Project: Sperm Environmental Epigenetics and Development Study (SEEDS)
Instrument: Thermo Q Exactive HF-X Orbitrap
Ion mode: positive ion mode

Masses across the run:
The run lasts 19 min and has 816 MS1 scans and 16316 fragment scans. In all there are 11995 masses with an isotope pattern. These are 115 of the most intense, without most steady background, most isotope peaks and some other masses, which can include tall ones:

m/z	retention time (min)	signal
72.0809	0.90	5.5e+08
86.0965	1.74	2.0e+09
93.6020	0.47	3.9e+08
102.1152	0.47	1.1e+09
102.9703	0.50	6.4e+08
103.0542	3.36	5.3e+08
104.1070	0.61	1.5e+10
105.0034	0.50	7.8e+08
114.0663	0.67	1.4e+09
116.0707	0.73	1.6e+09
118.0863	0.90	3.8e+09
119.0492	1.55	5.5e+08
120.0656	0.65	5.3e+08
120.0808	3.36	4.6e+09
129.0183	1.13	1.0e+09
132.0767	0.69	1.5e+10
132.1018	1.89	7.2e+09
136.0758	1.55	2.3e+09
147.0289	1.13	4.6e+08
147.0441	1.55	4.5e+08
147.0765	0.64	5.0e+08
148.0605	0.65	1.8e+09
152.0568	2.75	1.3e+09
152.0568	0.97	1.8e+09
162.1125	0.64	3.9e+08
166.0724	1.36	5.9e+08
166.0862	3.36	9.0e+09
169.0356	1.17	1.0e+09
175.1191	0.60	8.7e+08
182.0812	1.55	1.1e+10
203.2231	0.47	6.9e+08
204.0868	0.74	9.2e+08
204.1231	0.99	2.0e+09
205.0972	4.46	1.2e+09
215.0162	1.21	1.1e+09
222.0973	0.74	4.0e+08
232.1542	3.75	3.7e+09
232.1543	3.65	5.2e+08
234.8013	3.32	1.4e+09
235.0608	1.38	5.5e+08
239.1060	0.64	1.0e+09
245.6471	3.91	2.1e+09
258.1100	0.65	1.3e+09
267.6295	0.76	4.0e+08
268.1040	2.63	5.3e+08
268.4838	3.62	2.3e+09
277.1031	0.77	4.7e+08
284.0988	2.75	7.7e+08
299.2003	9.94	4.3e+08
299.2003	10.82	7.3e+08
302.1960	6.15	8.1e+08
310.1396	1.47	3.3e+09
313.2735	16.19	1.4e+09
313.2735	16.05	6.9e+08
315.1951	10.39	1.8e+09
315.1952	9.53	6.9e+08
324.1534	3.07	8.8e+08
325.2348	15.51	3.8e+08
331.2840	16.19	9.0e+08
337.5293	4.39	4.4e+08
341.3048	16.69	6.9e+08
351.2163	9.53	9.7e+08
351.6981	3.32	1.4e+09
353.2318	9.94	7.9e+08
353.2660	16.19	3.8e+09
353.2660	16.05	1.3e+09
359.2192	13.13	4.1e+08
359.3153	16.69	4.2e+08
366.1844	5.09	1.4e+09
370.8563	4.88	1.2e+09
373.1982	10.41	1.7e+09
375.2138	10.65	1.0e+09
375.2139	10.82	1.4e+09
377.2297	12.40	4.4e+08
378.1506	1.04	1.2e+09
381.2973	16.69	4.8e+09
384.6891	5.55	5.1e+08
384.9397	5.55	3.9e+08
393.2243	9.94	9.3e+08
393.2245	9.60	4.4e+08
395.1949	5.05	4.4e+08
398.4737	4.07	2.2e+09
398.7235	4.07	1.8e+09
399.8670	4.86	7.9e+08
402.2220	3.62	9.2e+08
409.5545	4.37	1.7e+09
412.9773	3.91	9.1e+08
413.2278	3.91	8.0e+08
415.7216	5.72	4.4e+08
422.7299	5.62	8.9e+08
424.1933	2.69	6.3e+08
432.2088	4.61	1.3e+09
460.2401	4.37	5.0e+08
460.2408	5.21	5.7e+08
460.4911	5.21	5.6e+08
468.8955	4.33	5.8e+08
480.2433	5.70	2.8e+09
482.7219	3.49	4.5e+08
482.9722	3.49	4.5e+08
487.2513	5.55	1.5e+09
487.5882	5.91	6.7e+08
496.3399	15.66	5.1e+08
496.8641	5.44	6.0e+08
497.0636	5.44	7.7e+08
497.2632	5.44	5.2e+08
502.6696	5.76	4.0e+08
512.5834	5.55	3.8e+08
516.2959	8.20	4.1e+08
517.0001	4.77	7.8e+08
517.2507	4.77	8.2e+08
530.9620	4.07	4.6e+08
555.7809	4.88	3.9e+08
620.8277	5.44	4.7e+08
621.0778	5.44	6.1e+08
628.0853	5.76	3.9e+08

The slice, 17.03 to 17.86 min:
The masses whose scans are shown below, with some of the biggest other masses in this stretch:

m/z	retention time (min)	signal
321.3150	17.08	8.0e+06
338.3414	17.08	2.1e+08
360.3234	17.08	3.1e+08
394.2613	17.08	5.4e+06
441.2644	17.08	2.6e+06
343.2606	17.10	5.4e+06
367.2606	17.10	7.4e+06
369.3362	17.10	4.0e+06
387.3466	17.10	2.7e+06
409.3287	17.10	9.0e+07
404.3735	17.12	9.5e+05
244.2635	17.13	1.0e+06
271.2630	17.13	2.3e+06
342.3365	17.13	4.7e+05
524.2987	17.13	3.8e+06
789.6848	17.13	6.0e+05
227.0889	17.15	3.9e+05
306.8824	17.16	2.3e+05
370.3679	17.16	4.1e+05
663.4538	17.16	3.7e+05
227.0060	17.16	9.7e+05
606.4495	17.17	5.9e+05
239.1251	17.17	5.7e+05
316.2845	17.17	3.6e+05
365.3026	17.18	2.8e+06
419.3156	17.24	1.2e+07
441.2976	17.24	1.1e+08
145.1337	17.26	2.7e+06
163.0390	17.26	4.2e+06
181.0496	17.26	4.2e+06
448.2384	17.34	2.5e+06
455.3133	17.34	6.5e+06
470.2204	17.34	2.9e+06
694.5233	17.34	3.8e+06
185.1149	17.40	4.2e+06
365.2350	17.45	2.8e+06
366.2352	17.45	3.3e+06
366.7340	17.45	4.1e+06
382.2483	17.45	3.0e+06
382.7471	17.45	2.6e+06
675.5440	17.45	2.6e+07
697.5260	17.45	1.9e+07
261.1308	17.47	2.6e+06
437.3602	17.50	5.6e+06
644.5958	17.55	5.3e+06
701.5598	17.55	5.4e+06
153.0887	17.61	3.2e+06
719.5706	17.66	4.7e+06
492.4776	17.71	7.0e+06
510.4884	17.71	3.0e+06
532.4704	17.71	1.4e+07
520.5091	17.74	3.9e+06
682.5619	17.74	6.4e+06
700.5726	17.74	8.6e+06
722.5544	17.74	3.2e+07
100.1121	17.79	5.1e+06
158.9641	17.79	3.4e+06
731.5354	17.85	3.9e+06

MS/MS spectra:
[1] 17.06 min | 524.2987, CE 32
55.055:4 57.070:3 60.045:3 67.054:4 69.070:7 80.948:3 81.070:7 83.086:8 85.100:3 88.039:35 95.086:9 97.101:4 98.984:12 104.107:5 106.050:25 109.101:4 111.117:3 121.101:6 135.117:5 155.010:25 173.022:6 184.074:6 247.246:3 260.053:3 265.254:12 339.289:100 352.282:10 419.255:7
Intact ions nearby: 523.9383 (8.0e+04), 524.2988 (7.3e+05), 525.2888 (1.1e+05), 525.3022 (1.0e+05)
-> Tentative: LPS 18:1 (C24H46NO9P, [M+H]+).
Peak assignments: 339.289 C21H39O3+ | 173.022 C3H10O6P+ | 155.010 C3H8O5P+ | 121.101 C9H13+ | 109.101 C8H13+ | 106.050 C3H8NO3+ | 98.984 H4O4P+ | 88.039 C3H6NO2+ | 81.070 C6H9+

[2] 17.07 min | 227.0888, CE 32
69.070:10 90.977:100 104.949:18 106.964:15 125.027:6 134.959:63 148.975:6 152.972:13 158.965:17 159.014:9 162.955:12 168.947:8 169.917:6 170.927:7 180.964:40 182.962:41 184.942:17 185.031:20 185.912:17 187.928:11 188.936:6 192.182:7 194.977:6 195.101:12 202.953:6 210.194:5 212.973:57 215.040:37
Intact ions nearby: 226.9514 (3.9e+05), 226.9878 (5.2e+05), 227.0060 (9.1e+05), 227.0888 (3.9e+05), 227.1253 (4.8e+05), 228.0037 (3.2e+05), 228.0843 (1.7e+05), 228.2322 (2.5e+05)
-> Reads as inorganic or metal-containing ion. Estimated probability 0.80. The spectrum may be mixed.

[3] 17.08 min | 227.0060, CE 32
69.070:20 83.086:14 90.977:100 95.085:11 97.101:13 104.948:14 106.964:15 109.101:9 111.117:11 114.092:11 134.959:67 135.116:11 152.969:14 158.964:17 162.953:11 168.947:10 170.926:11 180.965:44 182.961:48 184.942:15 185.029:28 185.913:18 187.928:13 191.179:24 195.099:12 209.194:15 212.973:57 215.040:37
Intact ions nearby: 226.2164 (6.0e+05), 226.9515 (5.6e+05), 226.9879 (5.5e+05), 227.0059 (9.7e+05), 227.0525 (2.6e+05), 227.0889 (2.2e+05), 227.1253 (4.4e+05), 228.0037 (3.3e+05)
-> Reads as inorganic or metal-containing ion. Estimated probability 0.80. The spectrum may be mixed.

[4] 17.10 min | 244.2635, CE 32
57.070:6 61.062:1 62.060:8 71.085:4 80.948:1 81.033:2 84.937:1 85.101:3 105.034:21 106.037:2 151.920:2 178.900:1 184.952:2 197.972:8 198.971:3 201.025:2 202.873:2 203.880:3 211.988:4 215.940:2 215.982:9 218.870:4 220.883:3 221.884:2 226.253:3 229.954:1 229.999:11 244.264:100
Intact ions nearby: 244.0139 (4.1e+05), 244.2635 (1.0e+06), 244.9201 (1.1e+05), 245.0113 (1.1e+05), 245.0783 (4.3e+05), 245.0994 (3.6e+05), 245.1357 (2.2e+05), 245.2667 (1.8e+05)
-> C15H34NO+; most likely C15H33NO as [M+H]+. No structure assigned.

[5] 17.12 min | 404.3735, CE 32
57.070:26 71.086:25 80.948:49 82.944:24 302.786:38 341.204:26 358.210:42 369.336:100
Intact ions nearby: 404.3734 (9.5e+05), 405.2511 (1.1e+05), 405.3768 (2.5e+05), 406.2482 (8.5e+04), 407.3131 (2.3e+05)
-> A weak lead: MG 20:0, C23H46O4, [M+NH4]+.

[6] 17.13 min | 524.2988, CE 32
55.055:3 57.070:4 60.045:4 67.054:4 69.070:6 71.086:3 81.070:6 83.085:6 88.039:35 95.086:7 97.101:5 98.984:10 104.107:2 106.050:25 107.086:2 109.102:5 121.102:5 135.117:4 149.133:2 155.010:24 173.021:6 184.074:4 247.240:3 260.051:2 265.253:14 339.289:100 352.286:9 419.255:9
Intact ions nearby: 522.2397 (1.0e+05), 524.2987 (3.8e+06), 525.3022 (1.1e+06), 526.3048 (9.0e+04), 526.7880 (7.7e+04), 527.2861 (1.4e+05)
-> Level 3: C24H46NO9P | [M+H]+ | LPS 18:1 or isomer.
Peak assignments: 352.286 C21H38NO3+ | 339.289 C21H39O3+ | 265.253 C18H33O+ | 173.021 C3H10O6P+ | 155.010 C3H8O5P+ | 121.102 C9H13+ | 109.102 C8H13+ | 106.050 C3H8NO3+ | 98.984 H4O4P+ | 88.039 C3H6NO2+ | 81.070 C6H9+

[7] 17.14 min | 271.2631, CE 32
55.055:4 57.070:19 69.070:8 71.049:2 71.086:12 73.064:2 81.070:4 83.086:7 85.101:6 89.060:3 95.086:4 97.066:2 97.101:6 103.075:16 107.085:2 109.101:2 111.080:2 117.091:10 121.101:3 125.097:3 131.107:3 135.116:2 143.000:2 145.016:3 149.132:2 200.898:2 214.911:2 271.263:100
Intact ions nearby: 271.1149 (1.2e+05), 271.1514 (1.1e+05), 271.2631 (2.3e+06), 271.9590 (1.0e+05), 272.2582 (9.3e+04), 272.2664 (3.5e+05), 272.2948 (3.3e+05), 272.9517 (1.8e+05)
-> C17H35O2+; most likely C17H34O2 as [M+H]+. No structure assigned. Estimated probability 0.98.
Structure candidates for C17H34O2 [M+H]+, most likely first: Methyl hexadecanoate, CCCCCCCCCCCCCCCC(=O)OC, p=38% | none of these, p=62%
Peak assignments: 271.263 C17H35O2+ precursor | 149.132 C11H17+ | 135.116 C10H15+ | 131.107 C7H15O2+ | 125.097 C8H13O+ | 121.101 C9H13+ | 117.091 C6H13O2+ | 111.080 C7H11O+ | 109.101 C8H13+ | 107.085 C8H11+ | 103.075 C5H11O2+ | 97.101 C7H13+ | 97.066 C6H9O+ | 95.086 C7H11+ | 85.101 C6H13+ | 83.086 C6H11+ | 81.070 C6H9+ | 73.064 C4H9O+ | 71.086 C5H11+ | 71.049 C4H7O+ | 69.070 C5H9+ | 57.070 C4H9+ | 55.055 C4H7+

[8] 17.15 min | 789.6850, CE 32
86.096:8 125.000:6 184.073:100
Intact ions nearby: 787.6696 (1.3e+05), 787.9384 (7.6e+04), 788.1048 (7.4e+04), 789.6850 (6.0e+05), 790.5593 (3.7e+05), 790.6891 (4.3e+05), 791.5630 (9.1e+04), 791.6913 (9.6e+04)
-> sphingomyelin; SM 40:0;O2; C45H93N2O6P; [M+H]+. Sum composition; the individual chains are not resolved.
Peak assignments: 184.073 C5H15NO4P+ | 125.000 C2H6O4P+ | 86.096 C5H12N+

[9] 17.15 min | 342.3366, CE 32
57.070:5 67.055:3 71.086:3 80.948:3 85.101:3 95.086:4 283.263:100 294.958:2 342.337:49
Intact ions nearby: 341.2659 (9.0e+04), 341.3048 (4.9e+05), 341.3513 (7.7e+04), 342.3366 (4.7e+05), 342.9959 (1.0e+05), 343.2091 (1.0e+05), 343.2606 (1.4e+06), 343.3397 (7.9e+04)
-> C21H44NO2+; most likely C21H44NO2 as [M]+. No structure assigned. Estimated probability 0.95.
Structure candidates for C21H44NO2 [M]+, most likely first: hexadecanoylcholine, CCCCCCCCCCCCCCCC(=O)OCC[N+](C)(C)C, p=54% | none of these, p=46%
Peak assignments: 342.337 C21H44NO2+ precursor | 283.263 C18H35O2+ | 57.070 C4H9+

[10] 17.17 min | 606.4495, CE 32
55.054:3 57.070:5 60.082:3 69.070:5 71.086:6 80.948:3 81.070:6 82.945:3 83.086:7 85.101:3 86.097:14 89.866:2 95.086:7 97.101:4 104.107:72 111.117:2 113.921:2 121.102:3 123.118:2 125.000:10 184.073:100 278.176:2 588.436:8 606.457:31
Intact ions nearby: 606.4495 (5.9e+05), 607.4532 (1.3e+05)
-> LPC 24:1, C32H64NO7P, [M+H]+; lysophosphatidylcholine by its class-specific fragments.
Peak assignments: 606.457 C32H65NO7P+ precursor | 184.073 C5H15NO4P+ | 125.000 C2H6O4P+ | 104.107 C5H14NO+ | 95.086 C7H11+ | 86.097 C5H12N+ | 83.086 C6H11+ | 81.070 C6H9+ | 71.086 C5H11+ | 69.070 C5H9+ | 57.070 C4H9+

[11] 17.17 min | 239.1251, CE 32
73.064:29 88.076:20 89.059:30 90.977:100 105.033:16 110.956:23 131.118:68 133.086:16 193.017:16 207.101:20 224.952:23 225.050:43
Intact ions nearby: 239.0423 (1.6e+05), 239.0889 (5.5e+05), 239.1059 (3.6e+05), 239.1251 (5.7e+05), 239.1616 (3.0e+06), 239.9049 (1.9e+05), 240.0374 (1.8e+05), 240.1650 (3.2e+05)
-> Fragments with one fitting formula: 133.086 C6H13O3+, 131.118 C6H15N2O+, 88.076 C4H10NO+. Possible markers: 133.086 (polyethylene glycol unit). The spectrum may be mixed.

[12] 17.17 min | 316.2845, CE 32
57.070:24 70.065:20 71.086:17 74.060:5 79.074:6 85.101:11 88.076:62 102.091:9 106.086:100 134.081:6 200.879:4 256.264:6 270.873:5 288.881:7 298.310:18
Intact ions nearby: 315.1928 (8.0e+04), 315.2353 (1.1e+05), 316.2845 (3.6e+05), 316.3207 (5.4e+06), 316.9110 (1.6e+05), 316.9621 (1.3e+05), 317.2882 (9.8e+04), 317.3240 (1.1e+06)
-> The ion is C18H38NO3+. Estimated probability 1.00.
Structure candidates for C18H37NO3 [M+H]+, most likely first: N,N-bis(2-hydroxyethyl)tetradecanamide, CCCCCCCCCCCCCC(=O)N(CCO)CCO, p=25% | none of these, p=75%
Peak assignments: 256.264 C16H34NO+ | 134.081 C5H12NO3+ | 106.086 C4H12NO2+ | 102.091 C5H12NO+ | 88.076 C4H10NO+ | 85.101 C6H13+ | 74.060 C3H8NO+ | 71.086 C5H11+ | 70.065 C4H8N+ | 57.070 C4H9+

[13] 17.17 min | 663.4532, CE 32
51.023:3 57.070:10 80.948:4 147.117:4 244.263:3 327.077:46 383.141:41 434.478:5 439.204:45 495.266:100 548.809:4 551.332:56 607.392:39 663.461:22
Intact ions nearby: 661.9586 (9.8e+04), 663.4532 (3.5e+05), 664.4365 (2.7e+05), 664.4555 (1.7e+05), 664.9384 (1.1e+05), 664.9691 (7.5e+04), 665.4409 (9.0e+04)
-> [M+H]+ of C42H63O4P; probably Tris(2,4-di-tert-butylphenyl)phosphate, CC(C)(C)c1ccc(OP(=O)(Oc2ccc(C(C)(C)C)cc2C(C)(C)C)Oc2ccc(C(C)(C)C)cc2C(C)(C)C)c(C(C)(C)C)c1 or a near isomer. Estimated probability 0.79.
Structure candidates for C42H63O4P [M+H]+, most likely first: Tris(2,4-di-tert-butylphenyl)phosphate, CC(C)(C)c1ccc(OP(=O)(Oc2ccc(C(C)(C)C)cc2C(C)(C)C)Oc2ccc(C(C)(C)C)cc2C(C)(C)C)c(C(C)(C)C)c1, p=31% | tris(3,5-ditert-butylphenyl) phosphate, CC(C)(C)c1cc(OP(=O)(Oc2cc(C(C)(C)C)cc(C(C)(C)C)c2)Oc2cc(C(C)(C)C)cc(C(C)(C)C)c2)cc(C(C)(C)C)c1, p=5% | tris[2-(2,4,4-trimethylpentan-2-yl)phenyl] phosphate, CC(C)(C)CC(C)(C)c1ccccc1OP(=O)(Oc1ccccc1C(C)(C)CC(C)(C)C)Oc1ccccc1C(C)(C)CC(C)(C)C, p=5% | none of these, p=59%
Peak assignments: 663.461 C42H64O4P+ precursor | 607.392 C38H56O4P+ | 495.266 C30H40O4P+ | 439.204 C26H32O4P+ | 383.141 C22H24O4P+ | 327.077 C18H16O4P+ | 57.070 C4H9+

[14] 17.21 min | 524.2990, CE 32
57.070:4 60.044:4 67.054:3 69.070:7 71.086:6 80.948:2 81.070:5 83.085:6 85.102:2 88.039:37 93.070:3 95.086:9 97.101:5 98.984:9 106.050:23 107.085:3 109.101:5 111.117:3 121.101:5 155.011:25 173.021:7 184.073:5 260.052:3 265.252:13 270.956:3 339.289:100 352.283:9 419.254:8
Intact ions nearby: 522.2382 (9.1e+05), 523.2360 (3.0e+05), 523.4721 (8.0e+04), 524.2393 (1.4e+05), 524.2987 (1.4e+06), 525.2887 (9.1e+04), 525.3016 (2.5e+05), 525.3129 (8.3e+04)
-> C24H46NO9P, [M+H]+: LPS 18:1 or an isomer (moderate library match).
Peak assignments: 339.289 C21H39O3+ | 265.252 C18H33O+ | 173.021 C3H10O6P+ | 155.011 C3H8O5P+ | 121.101 C9H13+ | 109.101 C8H13+ | 106.050 C3H8NO3+ | 98.984 H4O4P+ | 93.070 C7H9+ | 88.039 C3H6NO2+ | 81.070 C6H9+

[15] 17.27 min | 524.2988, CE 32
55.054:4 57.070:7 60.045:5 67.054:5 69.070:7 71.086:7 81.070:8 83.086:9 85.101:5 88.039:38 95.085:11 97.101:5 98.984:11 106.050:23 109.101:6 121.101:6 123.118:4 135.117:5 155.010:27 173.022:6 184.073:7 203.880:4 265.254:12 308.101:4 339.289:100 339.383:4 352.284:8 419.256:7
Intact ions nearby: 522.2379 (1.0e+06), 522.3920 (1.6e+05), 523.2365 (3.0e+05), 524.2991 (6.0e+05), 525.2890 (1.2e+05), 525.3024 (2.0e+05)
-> [M+H]+ of C24H46NO9P. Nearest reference: LPS 18:1; the fit is partial.
Peak assignments: 352.284 C21H38NO3+ | 339.289 C21H39O3+ | 173.022 C3H10O6P+ | 155.010 C3H8O5P+ | 121.101 C9H13+ | 109.101 C8H13+ | 106.050 C3H8NO3+ | 98.984 H4O4P+ | 88.039 C3H6NO2+ | 81.070 C6H9+

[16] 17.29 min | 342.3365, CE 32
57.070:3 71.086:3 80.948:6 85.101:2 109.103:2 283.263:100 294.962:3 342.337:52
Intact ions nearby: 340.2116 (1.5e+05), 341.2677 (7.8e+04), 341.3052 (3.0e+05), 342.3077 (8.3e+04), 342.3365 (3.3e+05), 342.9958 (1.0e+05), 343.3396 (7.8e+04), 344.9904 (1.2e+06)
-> C21H44NO2+; most likely C21H44NO2 as [M]+. No structure assigned. Estimated probability 0.93. Likely class: Organonitrogen compounds.
Structure candidates for C21H44NO2 [M]+, most likely first: hexadecanoylcholine, CCCCCCCCCCCCCCCC(=O)OCC[N+](C)(C)C, p=53% | none of these, p=47%
Peak assignments: 342.337 C21H44NO2+ precursor | 283.263 C18H35O2+

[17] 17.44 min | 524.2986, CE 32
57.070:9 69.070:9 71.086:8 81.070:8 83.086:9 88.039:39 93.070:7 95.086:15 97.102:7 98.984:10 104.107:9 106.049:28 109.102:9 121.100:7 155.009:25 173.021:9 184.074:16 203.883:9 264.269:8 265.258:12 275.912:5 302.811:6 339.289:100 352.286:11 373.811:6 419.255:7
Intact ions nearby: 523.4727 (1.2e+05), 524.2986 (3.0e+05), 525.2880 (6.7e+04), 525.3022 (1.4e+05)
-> Level 3: C24H46NO9P | [M+H]+ | LPS 18:1 or isomer.
Peak assignments: 352.286 C21H38NO3+ | 339.289 C21H39O3+ | 173.021 C3H10O6P+ | 121.100 C9H13+ | 109.102 C8H13+ | 106.049 C3H8NO3+ | 98.984 H4O4P+ | 93.070 C7H9+ | 88.039 C3H6NO2+ | 81.070 C6H9+

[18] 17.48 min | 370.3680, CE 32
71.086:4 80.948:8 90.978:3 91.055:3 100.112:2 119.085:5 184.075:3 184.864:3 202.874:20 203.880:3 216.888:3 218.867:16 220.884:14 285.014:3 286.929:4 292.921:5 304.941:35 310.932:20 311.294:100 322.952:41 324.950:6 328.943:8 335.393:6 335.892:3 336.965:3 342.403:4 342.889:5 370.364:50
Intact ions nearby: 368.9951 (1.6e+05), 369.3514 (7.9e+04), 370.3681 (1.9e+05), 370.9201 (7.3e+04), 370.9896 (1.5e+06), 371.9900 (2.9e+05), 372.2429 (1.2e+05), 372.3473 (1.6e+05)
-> Precursor loses C3H9N to 311.294. Fragments with one fitting formula: 119.085 C9H11+. The spectrum may be mixed.

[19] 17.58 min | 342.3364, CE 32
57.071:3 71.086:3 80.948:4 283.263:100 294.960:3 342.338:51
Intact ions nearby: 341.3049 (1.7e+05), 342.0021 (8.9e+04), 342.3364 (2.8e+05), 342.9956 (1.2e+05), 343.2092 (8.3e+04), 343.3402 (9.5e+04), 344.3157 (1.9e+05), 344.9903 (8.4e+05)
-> C21H44NO2+; most likely C21H44NO2 as [M]+. No structure assigned. Estimated probability 0.94.
Structure candidates for C21H44NO2 [M]+, most likely first: hexadecanoylcholine, CCCCCCCCCCCCCCCC(=O)OCC[N+](C)(C)C, p=53% | none of these, p=47%
Peak assignments: 342.338 C21H44NO2+ precursor | 283.263 C18H35O2+

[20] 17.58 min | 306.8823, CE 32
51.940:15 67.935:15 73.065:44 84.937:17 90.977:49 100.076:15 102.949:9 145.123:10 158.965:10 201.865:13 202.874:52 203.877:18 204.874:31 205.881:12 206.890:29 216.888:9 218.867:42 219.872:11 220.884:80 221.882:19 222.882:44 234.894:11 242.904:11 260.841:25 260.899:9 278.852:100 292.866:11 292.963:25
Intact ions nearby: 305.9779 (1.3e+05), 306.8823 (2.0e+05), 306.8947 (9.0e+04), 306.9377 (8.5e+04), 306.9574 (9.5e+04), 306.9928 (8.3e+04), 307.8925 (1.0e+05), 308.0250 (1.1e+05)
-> Reads as inorganic or metal-containing ion. Estimated probability 0.80. The spectrum may be mixed.

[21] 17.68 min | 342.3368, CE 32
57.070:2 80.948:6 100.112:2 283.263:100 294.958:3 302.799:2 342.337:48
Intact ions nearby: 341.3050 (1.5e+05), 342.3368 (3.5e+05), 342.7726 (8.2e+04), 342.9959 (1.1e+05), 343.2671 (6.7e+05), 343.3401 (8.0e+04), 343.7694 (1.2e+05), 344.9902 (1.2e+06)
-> C21H44NO2+; most likely C21H44NO2 as [M]+. No structure assigned. Estimated probability 0.92. Likely class: Organonitrogen compounds.
Structure candidates for C21H44NO2 [M]+, most likely first: hexadecanoylcholine, CCCCCCCCCCCCCCCC(=O)OCC[N+](C)(C)C, p=53% | none of these, p=47%
Peak assignments: 342.337 C21H44NO2+ precursor | 283.263 C18H35O2+

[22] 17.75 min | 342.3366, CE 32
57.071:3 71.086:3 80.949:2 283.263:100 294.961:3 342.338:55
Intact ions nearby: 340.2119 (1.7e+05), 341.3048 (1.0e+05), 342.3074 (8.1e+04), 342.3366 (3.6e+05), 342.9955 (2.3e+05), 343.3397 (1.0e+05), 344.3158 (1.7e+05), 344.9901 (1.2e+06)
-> C21H44NO2+; most likely C21H44NO2 as [M]+. No structure assigned. Estimated probability 0.94.
Structure candidates for C21H44NO2 [M]+, most likely first: hexadecanoylcholine, CCCCCCCCCCCCCCCC(=O)OCC[N+](C)(C)C, p=53% | none of these, p=47%
Peak assignments: 342.338 C21H44NO2+ precursor | 283.263 C18H35O2+

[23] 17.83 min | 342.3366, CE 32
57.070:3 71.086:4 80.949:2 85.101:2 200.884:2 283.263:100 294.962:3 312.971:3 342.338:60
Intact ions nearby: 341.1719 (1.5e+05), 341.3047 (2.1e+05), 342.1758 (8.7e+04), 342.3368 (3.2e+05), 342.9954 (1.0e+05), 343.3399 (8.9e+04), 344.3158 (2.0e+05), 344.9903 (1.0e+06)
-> C21H44NO2+; most likely C21H44NO2 as [M]+. No structure assigned. Estimated probability 0.94.
Structure candidates for C21H44NO2 [M]+, most likely first: hexadecanoylcholine, CCCCCCCCCCCCCCCC(=O)OCC[N+](C)(C)C, p=53% | none of these, p=47%
Peak assignments: 342.338 C21H44NO2+ precursor | 283.263 C18H35O2+ | 71.086 C5H11+

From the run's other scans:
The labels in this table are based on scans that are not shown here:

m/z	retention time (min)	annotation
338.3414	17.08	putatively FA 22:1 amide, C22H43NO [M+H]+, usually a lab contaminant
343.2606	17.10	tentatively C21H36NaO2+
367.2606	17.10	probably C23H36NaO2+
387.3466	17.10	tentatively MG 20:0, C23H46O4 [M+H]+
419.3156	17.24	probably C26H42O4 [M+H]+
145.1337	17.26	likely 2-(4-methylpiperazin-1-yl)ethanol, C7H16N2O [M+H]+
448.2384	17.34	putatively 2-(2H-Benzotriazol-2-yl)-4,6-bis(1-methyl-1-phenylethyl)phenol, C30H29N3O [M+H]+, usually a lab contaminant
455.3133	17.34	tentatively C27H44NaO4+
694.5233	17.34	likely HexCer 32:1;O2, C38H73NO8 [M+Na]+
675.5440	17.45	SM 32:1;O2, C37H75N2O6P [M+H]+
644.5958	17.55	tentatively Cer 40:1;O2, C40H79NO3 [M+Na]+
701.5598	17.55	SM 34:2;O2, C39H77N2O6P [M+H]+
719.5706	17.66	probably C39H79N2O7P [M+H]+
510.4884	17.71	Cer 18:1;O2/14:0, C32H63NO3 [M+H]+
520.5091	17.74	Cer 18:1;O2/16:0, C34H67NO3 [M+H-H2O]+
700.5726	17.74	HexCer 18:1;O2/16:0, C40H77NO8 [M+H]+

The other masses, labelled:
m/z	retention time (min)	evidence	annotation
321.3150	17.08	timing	probably [M+H-NH3]+ of the molecule that gives 338.3414 (putatively FA 22:1 amide), usually a lab contaminant
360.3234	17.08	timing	probably [M+Na]+ of the molecule that gives 338.3414 (putatively FA 22:1 amide), usually a lab contaminant
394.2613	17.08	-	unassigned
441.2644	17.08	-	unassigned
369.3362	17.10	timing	probably [M+H-H2O]+ of the molecule that gives 387.3466 (tentatively MG 20:0)
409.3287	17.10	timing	probably [M+Na]+ of the molecule that gives 387.3466 (tentatively MG 20:0)
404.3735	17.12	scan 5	tentatively MG 20:0, C23H46O4 [M+NH4]+
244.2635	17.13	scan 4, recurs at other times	probably C15H33NO [M+H]+ (perhaps background, or a peak's tail)
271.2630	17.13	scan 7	probably C17H34O2 [M+H]+
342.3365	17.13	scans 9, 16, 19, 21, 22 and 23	probably C21H44NO2 [M]+
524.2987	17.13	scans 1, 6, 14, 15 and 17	tentatively LPS 18:1 or an isomer, C24H46NO9P [M+H]+
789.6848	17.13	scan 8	SM 40:0;O2, C45H93N2O6P [M+H]+
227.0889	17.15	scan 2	probably an inorganic or metal-containing ion
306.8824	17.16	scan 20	probably an inorganic or metal-containing ion
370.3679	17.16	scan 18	unassigned
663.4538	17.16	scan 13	likely Tris(2,4-di-tert-butylphenyl)phosphate or an isomer, C42H63O4P [M+H]+, usually a lab contaminant
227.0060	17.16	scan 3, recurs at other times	probably an inorganic or metal-containing ion (perhaps background, or a peak's tail)
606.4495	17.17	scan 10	LPC 24:1, C32H64NO7P [M+H]+
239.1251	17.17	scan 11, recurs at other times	unassigned (perhaps background, or a peak's tail)
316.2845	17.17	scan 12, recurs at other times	C18H38NO3+ (perhaps background, or a peak's tail)
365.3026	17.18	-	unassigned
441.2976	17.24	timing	probably [M+Na]+ of the molecule that gives 419.3156 (C26H42O4)
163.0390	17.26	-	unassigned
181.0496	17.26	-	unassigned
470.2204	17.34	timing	probably [M+Na]+ of the molecule that gives 448.2384 (C30H29N3O), usually a lab contaminant
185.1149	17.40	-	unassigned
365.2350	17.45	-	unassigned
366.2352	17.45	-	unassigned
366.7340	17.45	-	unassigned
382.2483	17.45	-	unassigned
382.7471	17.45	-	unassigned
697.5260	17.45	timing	probably [M+Na]+ of the molecule that gives 675.5440 (SM 32:1;O2)
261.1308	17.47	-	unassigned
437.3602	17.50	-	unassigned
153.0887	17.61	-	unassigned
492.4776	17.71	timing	probably [M+H-H2O]+ of the molecule that gives 510.4884 (Cer 18:1;O2/14:0)
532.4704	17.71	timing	probably [M+Na]+ of the molecule that gives 510.4884 (Cer 18:1;O2/14:0)
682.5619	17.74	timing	probably [M+H-H2O]+ of the molecule that gives 700.5726 (HexCer 18:1;O2/16:0)
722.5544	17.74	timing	probably [M+Na]+ of the molecule that gives 700.5726 (HexCer 18:1;O2/16:0)
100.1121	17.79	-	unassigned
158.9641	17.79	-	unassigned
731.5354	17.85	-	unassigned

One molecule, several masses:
- At 17.08 min, 3 masses probably come from one molecule, putatively FA 22:1 amide (C22H43NO), usually a lab contaminant: 338.3414 [M+H]+, 360.3234 [M+Na]+ and 321.3150 [M+H-NH3]+.
- At 17.10 min, 3 masses probably come from one molecule, tentatively MG 20:0 (C23H46O4): 387.3466 [M+H]+, 409.3287 [M+Na]+ and 369.3362 [M+H-H2O]+.
- At 17.24 min, 2 masses probably come from one molecule, C26H42O4: 419.3156 [M+H]+ and 441.2976 [M+Na]+.
- At 17.34 min, 2 masses probably come from one molecule, putatively 2-(2H-Benzotriazol-2-yl)-4,6-bis(1-methyl-1-phenylethyl)phenol (C30H29N3O), usually a lab contaminant: 448.2384 [M+H]+ and 470.2204 [M+Na]+.
- At 17.45 min, 2 masses probably come from one molecule, SM 32:1;O2 (C37H75N2O6P): 675.5440 [M+H]+ and 697.5260 [M+Na]+.
- At 17.71 min, 3 masses probably come from one molecule, Cer 18:1;O2/14:0 (C32H63NO3): 510.4884 [M+H]+, 532.4704 [M+Na]+ and 492.4776 [M+H-H2O]+.
- At 17.74 min, 3 masses probably come from one molecule, HexCer 18:1;O2/16:0 (C40H77NO8): 700.5726 [M+H]+, 722.5544 [M+Na]+ and 682.5619 [M+H-H2O]+.